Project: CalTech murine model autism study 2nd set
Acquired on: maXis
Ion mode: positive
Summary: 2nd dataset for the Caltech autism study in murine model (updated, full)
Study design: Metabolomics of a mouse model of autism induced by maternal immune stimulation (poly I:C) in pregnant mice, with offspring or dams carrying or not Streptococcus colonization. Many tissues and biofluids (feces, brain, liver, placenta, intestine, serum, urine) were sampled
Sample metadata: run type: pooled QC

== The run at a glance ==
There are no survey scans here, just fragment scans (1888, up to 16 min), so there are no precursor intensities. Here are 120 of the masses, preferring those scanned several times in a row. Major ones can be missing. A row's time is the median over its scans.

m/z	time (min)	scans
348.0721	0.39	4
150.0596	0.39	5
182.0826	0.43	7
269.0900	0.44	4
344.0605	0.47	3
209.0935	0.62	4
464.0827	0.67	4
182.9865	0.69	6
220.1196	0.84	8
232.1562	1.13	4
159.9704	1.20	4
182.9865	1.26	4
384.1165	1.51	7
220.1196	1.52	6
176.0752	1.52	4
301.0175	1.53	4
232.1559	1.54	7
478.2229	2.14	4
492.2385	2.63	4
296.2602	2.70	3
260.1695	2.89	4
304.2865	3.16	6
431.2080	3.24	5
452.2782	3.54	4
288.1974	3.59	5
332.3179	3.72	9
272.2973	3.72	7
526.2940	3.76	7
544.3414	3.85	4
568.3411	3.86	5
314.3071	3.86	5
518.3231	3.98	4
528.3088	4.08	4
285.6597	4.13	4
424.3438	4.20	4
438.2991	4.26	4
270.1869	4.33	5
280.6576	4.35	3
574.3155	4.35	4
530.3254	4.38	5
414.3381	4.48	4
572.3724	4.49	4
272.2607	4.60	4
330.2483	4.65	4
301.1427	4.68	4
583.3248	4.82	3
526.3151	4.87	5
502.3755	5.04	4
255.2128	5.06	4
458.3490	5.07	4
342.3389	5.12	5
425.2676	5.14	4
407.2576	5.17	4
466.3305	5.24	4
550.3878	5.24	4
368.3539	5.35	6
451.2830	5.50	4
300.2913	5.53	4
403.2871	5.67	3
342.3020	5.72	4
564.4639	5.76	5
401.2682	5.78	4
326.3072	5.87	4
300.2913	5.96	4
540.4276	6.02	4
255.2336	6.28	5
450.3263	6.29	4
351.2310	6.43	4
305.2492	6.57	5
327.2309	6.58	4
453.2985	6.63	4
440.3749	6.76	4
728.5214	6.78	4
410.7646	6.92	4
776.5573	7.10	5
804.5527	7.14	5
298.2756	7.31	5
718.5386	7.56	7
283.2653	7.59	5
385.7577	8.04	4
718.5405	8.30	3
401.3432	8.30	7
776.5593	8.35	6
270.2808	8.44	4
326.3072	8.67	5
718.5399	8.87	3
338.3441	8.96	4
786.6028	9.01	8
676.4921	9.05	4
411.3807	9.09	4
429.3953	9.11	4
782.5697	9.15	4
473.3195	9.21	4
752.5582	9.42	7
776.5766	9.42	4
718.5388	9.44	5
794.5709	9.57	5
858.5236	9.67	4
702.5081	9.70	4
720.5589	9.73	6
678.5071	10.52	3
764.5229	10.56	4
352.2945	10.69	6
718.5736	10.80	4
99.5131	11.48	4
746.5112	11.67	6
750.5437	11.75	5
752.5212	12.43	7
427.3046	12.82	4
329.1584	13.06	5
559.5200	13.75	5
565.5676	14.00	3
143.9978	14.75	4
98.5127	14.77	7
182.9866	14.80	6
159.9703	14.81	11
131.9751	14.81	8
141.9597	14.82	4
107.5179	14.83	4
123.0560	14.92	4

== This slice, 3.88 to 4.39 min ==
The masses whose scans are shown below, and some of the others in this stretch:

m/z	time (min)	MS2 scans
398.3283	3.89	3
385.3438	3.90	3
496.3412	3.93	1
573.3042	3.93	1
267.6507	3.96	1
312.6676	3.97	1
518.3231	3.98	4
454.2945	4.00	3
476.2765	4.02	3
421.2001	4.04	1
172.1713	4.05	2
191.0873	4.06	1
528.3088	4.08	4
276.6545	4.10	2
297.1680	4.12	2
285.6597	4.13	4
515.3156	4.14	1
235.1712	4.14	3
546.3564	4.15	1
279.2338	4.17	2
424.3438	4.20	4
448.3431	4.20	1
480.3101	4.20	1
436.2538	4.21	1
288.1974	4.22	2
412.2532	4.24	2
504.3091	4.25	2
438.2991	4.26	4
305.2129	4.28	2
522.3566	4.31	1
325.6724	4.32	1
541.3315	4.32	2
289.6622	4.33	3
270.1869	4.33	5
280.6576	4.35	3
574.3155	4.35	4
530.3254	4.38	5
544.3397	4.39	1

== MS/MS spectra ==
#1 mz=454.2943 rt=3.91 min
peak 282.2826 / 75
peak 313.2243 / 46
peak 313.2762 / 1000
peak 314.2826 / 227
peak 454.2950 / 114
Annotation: lysophosphatidylethanolamine; LPE 16:0; C21H44NO7P; [M+H]+.
Peaks:
- 454.2950: precursor
- 313.2762: C19H37O3+
- 282.2826: C18H36NO+

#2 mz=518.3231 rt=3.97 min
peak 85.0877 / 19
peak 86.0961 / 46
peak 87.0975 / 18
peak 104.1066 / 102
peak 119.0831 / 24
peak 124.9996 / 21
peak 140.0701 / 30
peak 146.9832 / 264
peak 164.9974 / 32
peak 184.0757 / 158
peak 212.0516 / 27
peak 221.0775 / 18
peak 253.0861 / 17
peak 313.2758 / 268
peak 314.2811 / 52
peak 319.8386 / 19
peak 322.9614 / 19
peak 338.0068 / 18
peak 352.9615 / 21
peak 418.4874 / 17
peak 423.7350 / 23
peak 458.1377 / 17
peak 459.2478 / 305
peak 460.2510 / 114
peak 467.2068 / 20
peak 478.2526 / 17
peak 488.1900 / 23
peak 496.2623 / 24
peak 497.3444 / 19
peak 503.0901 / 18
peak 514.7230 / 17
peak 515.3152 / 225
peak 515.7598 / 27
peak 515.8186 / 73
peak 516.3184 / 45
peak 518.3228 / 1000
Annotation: Probably LPC 16:0, C24H50NO7P, as [M+Na]+.
Peaks:
- 459.2478: C21H41NaO7P+ (loss of C3H9N)
- 313.2758: C19H37O3+
- 146.9832: C2H5NaO4P+
- 104.1066: C5H14NO+
- 86.0961: C5H12N+

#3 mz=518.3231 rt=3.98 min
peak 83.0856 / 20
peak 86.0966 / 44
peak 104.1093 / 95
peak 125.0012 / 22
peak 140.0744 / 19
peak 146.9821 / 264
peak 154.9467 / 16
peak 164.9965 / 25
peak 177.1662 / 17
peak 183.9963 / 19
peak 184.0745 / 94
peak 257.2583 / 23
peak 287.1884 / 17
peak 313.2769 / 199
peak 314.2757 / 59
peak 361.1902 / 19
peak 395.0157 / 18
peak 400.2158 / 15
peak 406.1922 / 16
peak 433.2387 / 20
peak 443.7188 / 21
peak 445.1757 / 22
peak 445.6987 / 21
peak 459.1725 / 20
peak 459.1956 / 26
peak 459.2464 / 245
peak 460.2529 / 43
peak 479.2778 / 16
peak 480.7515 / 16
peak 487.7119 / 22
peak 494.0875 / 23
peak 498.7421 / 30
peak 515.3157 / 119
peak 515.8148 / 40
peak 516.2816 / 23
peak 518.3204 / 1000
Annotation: Probably LPC 16:0, C24H50NO7P, as [M+Na]+.
Peaks:
- 518.3204: precursor
- 459.2464: C21H41NaO7P+ (loss of C3H9N)
- 313.2769: C19H37O3+
- 177.1662: C13H21+
- 146.9821: C2H5NaO4P+
- 104.1093: C5H14NO+
- 86.0966: C5H12N+
- 83.0856: C6H11+

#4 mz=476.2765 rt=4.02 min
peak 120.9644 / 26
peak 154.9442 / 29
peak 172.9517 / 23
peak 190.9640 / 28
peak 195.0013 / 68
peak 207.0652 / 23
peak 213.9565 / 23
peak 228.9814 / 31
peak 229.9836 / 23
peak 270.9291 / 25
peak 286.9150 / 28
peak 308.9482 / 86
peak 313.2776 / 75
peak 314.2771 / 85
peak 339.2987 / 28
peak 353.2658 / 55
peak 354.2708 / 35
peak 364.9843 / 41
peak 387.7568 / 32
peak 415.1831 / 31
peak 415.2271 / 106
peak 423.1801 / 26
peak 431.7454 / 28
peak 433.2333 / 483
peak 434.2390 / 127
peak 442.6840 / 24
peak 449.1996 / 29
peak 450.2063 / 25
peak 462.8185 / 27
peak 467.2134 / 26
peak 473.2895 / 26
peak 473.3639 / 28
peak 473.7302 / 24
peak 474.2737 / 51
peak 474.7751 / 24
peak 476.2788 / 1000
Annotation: Appears at about the same time as scan 1, and together they fit one molecule, C21H44NO7P, as [M+H]+ there and [M+Na]+ here. A weak lead: LPE 16:0, C21H44NO7P, [M+Na]+.
Peaks:
- 476.2788: precursor
- 433.2333: C19H39NaO7P+ (loss of C2H5N)
- 415.2271: C19H37NaO6P+ (loss of C2H7NO)
- 353.2658: C19H38NaO4+
- 313.2776: C19H37O3+

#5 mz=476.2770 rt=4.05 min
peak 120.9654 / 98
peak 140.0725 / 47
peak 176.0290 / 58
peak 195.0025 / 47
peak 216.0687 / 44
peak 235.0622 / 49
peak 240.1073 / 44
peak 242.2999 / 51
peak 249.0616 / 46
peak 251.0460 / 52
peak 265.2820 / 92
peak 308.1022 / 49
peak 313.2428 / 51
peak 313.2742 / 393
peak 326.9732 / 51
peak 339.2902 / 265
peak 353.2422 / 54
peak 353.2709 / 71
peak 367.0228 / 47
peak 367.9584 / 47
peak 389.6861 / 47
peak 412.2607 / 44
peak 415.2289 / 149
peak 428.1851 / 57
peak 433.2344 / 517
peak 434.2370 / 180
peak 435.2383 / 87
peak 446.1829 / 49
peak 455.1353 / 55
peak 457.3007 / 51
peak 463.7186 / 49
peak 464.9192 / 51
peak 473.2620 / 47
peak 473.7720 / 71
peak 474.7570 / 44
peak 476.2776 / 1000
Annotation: Comes out with scan 1, and together they fit one molecule, C21H44NO7P, as [M+H]+ there and [M+Na]+ here. A weak lead: LPE 16:0, C21H44NO7P, [M+Na]+.
Peaks:
- 476.2776: precursor
- 433.2344: C19H39NaO7P+ (loss of C2H5N)
- 415.2289: C19H37NaO6P+ (loss of C2H7NO)
- 412.2607: C20H40NNaO4P+ (loss of CH2O2 + H2O)
- 339.2902: C19H40NaO3+
- 313.2742: C19H37O3+
- 140.0725: C7H10NO2+

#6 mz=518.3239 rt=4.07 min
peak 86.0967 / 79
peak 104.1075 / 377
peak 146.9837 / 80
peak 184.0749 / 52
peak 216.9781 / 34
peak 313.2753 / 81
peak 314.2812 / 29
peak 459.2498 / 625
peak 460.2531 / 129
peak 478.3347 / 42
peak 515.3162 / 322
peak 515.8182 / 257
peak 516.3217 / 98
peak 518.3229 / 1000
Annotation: Probably LPC 16:0, C24H50NO7P, as [M+Na]+.
Peaks:
- 518.3229: precursor
- 459.2498: C21H41NaO7P+ (loss of C3H9N)
- 313.2753: C19H37O3+
- 104.1075: C5H14NO+
- 86.0967: C5H12N+

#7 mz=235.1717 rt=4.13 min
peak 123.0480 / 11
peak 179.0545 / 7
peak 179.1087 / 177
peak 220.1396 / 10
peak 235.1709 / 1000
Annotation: Tentatively 3,5-Ditert-butyl-4-hydroxybenzaldehyde, CC(C)(C)c1cc(C=O)cc(C(C)(C)C)c1O (C15H22O2, [M+H]+). This scan alone may not settle the call.
Candidates for C15H22O2 [M+H]+, with the chance of each:
- 3,5-Ditert-butyl-4-hydroxybenzaldehyde, CC(C)(C)c1cc(C=O)cc(C(C)(C)C)c1O (67%)
- 3,5-Di-tert-butylsalicylaldehyde, CC(C)(C)c1cc(C=O)c(O)c(C(C)(C)C)c1 (14%)
- 3,5-Di-tert-butylbenzoic acid, CC(C)(C)c1cc(C(=O)O)cc(C(C)(C)C)c1 (4%)
- not listed (15%)
Peaks:
- 235.1709: precursor
- 179.1087: C11H15O2+ (loss of C4H8)

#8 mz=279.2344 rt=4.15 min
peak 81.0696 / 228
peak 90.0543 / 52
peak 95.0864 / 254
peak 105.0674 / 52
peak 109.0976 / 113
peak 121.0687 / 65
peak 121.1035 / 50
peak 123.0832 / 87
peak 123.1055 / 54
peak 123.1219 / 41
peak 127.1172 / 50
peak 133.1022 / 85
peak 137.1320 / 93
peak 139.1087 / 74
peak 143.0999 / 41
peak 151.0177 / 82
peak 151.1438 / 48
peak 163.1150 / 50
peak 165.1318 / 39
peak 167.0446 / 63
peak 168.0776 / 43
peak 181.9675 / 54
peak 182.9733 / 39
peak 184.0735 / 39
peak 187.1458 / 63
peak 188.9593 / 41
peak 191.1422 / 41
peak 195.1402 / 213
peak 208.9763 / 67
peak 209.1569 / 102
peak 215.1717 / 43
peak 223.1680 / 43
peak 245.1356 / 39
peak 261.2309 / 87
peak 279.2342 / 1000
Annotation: Best ion formula, uncertain: C18H31O2+.

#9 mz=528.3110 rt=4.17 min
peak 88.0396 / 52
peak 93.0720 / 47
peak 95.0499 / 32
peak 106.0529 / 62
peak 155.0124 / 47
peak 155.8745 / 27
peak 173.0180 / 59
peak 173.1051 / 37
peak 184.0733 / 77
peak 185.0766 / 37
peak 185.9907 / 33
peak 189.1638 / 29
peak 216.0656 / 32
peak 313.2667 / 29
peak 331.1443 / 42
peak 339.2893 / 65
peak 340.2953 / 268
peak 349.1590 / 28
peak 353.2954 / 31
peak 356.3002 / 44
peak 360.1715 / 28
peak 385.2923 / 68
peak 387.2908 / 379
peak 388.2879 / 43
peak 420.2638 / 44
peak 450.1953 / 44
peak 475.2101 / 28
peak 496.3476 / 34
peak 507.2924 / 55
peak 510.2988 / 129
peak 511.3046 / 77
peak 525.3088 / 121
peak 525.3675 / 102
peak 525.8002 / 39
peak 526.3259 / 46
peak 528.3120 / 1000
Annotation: Best ion formula, uncertain: C27H47NO7P+. Class: Glycerophospholipids.
Peaks:
- 528.3120: precursor
- 510.2988: C27H45NO6P+ (loss of H2O)
- 388.2879: C24H38NO3+
- 387.2908: C25H39O3+
- 356.3002: C24H38NO+
- 339.2893: C21H39O3+
- 189.1638: C14H21+
- 184.0733: C5H15NO4P+
- 95.0499: C6H7O+
- 93.0720: C7H9+
- 88.0396: C3H6NO2+

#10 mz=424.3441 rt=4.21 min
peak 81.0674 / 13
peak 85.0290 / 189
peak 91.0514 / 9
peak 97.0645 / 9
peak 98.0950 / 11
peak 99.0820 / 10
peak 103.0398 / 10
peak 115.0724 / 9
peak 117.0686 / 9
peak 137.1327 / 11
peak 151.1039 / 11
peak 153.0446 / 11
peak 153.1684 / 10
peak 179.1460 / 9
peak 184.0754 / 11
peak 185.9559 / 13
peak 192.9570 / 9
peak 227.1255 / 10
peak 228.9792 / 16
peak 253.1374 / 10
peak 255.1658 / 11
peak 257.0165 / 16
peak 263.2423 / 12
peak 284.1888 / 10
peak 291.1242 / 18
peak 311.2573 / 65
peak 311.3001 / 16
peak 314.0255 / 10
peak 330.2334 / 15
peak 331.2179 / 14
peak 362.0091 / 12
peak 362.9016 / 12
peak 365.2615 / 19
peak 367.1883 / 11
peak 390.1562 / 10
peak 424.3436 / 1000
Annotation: Best ion formula, uncertain: C25H46NO4+. Class: Fatty Acyls.
Peaks:
- 424.3436: precursor
- 311.2573: C19H35O3+
- 284.1888: C15H26NO4+
- 179.1460: C12H19O+
- 137.1327: C10H17+
- 103.0398: C4H7O3+
- 99.0820: C6H11O+
- 97.0645: C6H9O+
- 85.0290: C4H5O2+

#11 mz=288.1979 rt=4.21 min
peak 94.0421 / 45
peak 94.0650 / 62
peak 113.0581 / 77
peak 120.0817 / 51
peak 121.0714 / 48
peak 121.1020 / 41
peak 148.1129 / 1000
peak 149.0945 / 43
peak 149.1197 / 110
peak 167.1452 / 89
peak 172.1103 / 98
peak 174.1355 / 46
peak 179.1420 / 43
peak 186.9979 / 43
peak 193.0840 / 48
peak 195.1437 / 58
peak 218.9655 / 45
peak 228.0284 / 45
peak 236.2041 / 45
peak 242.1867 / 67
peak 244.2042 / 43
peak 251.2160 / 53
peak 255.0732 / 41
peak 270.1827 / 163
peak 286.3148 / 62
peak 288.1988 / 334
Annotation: Best ion formula, uncertain: C18H26NO2+.
Peaks:
- 288.1988: precursor
- 179.1420: C12H19O+
- 167.1452: C11H19O+
- 148.1129: C10H14N+
- 121.1020: C9H13+
- 120.0817: C8H10N+
- 94.0650: C6H8N+

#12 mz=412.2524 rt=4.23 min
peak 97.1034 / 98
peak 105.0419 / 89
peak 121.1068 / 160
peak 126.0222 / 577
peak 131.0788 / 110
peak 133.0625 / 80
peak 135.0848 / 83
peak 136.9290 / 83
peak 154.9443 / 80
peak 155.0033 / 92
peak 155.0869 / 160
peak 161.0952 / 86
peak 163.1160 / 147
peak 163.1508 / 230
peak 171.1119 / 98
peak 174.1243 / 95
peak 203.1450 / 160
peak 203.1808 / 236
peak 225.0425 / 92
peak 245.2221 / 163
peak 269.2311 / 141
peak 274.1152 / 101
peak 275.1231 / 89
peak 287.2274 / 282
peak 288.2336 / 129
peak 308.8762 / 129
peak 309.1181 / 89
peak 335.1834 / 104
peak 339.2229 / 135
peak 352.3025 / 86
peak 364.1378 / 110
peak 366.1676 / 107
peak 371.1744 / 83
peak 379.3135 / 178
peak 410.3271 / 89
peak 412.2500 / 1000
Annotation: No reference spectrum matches. Formula: undetermined. Small ions: 163.1508 C12H19+, 155.0869 C12H11+, 97.1034 C7H13+.

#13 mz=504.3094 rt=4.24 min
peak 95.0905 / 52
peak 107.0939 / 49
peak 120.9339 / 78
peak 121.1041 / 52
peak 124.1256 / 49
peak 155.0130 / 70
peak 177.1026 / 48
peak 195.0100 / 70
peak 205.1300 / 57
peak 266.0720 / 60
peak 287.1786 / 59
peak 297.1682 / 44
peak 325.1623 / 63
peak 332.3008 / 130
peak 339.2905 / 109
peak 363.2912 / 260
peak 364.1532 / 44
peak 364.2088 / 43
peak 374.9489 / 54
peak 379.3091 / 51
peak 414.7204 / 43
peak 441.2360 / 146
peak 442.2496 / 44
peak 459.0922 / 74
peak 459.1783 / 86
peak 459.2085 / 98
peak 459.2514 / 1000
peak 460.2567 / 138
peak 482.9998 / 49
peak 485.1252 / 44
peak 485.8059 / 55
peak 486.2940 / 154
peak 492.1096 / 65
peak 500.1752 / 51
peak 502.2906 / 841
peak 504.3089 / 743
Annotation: Best ion formula, uncertain: C25H47NO7P+. This scan alone may not settle the call.

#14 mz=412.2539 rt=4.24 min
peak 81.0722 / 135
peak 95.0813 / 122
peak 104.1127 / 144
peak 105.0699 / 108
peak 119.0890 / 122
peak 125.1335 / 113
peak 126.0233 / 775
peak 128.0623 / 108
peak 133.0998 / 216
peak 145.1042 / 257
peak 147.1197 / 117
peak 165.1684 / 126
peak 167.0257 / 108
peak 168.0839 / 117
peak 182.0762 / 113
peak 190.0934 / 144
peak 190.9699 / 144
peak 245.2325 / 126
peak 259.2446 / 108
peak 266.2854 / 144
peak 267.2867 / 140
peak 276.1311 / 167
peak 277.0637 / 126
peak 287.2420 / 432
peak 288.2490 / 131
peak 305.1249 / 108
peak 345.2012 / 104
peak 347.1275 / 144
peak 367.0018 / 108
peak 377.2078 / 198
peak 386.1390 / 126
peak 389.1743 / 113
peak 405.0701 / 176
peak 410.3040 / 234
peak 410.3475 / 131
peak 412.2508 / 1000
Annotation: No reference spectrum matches. Formula candidates: C22H38NO4S+, score 0.11. Small ions: 125.1335 C9H17+, 81.0722 C6H9+.

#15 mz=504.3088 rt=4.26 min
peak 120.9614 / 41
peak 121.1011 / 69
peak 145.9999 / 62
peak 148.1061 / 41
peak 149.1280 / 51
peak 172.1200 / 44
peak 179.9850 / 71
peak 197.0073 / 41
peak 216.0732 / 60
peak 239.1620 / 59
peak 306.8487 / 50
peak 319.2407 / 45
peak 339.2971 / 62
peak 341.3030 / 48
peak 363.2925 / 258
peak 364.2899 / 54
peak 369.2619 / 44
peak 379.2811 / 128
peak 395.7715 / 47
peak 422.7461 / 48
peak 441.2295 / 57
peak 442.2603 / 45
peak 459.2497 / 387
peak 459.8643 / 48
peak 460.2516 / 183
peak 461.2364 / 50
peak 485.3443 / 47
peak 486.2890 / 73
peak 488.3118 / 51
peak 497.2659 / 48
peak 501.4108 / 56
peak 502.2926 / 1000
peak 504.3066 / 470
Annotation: Best ion formula, uncertain: C25H47NO7P+. This scan alone may not settle the call.

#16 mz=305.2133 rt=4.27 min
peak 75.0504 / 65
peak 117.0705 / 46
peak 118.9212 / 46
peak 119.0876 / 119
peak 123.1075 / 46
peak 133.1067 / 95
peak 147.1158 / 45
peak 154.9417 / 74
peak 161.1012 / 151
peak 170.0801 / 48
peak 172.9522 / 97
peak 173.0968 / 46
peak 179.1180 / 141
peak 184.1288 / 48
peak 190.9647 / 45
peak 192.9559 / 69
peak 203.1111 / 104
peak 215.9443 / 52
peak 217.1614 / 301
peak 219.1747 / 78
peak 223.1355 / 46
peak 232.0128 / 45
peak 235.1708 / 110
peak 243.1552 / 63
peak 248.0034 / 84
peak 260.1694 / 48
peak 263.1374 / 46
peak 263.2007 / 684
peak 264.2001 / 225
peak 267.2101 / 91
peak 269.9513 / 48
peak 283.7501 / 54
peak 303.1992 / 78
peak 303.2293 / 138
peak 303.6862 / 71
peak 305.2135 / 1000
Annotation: Best ion formula, uncertain: C19H29O3+.

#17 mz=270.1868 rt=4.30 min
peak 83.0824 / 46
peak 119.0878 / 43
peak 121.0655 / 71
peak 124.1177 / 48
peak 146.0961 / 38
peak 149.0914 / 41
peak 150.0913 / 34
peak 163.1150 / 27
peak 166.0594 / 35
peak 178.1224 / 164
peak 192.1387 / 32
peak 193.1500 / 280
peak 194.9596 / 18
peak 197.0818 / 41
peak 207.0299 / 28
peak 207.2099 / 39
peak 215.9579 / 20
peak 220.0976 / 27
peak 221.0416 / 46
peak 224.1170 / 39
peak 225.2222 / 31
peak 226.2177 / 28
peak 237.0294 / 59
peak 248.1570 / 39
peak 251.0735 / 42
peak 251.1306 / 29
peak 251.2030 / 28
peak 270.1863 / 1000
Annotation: Best ion formula, uncertain: C18H24NO+. This scan alone may not settle the call.

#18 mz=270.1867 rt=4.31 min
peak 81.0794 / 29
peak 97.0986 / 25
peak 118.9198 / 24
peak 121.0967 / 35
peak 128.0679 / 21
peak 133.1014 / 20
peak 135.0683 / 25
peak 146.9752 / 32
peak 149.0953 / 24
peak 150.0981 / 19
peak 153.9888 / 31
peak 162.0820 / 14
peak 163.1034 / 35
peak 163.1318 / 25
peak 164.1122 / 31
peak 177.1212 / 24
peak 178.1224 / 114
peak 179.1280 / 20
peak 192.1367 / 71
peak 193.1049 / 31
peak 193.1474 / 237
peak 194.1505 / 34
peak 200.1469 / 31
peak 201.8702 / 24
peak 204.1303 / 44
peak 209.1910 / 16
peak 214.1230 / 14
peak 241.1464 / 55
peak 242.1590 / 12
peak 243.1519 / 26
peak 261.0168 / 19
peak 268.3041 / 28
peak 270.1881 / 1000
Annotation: Ion formula C18H24NO+; adduct and structure open.

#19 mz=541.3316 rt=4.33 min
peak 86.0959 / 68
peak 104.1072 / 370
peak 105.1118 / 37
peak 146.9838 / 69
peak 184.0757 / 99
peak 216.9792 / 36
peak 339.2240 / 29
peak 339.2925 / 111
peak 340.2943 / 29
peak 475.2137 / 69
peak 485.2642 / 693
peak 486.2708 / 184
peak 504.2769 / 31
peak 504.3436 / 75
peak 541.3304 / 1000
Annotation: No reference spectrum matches. Formula: undetermined. Small ions: 104.1072 C5H14NO+, 86.0959 C5H12N+.

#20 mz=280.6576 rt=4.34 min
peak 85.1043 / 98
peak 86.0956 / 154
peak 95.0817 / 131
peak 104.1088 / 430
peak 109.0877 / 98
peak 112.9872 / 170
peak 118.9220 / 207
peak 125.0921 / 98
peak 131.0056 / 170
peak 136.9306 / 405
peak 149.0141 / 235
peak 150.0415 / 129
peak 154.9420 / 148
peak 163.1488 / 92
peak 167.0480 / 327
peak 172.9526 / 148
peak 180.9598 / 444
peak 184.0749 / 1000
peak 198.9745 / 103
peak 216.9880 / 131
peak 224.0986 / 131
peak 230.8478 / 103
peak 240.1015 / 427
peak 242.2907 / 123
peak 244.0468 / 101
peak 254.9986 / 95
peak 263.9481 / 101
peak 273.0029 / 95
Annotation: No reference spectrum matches. Formula: undetermined.

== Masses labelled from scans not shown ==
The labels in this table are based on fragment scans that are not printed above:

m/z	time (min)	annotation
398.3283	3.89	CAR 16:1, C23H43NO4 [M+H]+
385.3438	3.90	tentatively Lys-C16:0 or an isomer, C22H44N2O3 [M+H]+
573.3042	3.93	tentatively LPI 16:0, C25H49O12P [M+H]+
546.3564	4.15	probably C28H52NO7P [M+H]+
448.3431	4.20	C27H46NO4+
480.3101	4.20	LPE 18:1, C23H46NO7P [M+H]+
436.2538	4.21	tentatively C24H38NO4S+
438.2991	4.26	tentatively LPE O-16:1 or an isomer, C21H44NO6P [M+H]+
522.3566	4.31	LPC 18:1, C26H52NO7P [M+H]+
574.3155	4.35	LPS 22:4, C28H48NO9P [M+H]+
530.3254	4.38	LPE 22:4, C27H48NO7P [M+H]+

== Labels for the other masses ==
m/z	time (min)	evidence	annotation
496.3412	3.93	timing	probably [M+H]+ of the molecule that gives 518.3231 (likely LPC 16:0)
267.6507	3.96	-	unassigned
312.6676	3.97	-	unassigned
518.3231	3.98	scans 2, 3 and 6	likely LPC 16:0, C24H50NO7P [M+Na]+
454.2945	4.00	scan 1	LPE 16:0, C21H44NO7P [M+H]+
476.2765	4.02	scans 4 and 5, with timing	probably [M+Na]+ of the molecule that gives 454.2945 (LPE 16:0)
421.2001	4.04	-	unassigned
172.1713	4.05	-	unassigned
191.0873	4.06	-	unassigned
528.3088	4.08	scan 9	tentatively C27H47NO7P+
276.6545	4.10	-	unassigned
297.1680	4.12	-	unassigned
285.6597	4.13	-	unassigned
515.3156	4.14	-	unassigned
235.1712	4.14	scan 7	tentatively 3,5-Ditert-butyl-4-hydroxybenzaldehyde, C15H22O2 [M+H]+, usually a lab contaminant
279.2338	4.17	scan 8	tentatively C18H31O2+
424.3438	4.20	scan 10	tentatively C25H46NO4+
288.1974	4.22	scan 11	tentatively C18H26NO2+
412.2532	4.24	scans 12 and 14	unassigned
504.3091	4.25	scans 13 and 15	tentatively C25H47NO7P+
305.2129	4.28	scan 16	tentatively C19H29O3+
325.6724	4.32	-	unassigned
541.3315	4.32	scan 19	unassigned
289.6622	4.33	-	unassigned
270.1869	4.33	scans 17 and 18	tentatively C18H24NO+
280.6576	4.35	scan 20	unassigned
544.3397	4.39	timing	probably [M+Na]+ of the molecule that gives 522.3566 (LPC 18:1)

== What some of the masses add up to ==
- At 3.98 min, 2 masses probably come from one molecule, likely LPC 16:0 (C24H50NO7P): 518.3231 [M+Na]+ and 496.3412 [M+H]+.
- At 4.00 min, 2 masses probably come from one molecule, LPE 16:0 (C21H44NO7P): 454.2945 [M+H]+ and 476.2765 [M+Na]+.
- At 4.31 min, 2 masses probably come from one molecule, LPC 18:1 (C26H52NO7P): 522.3566 [M+H]+ and 544.3397 [M+Na]+.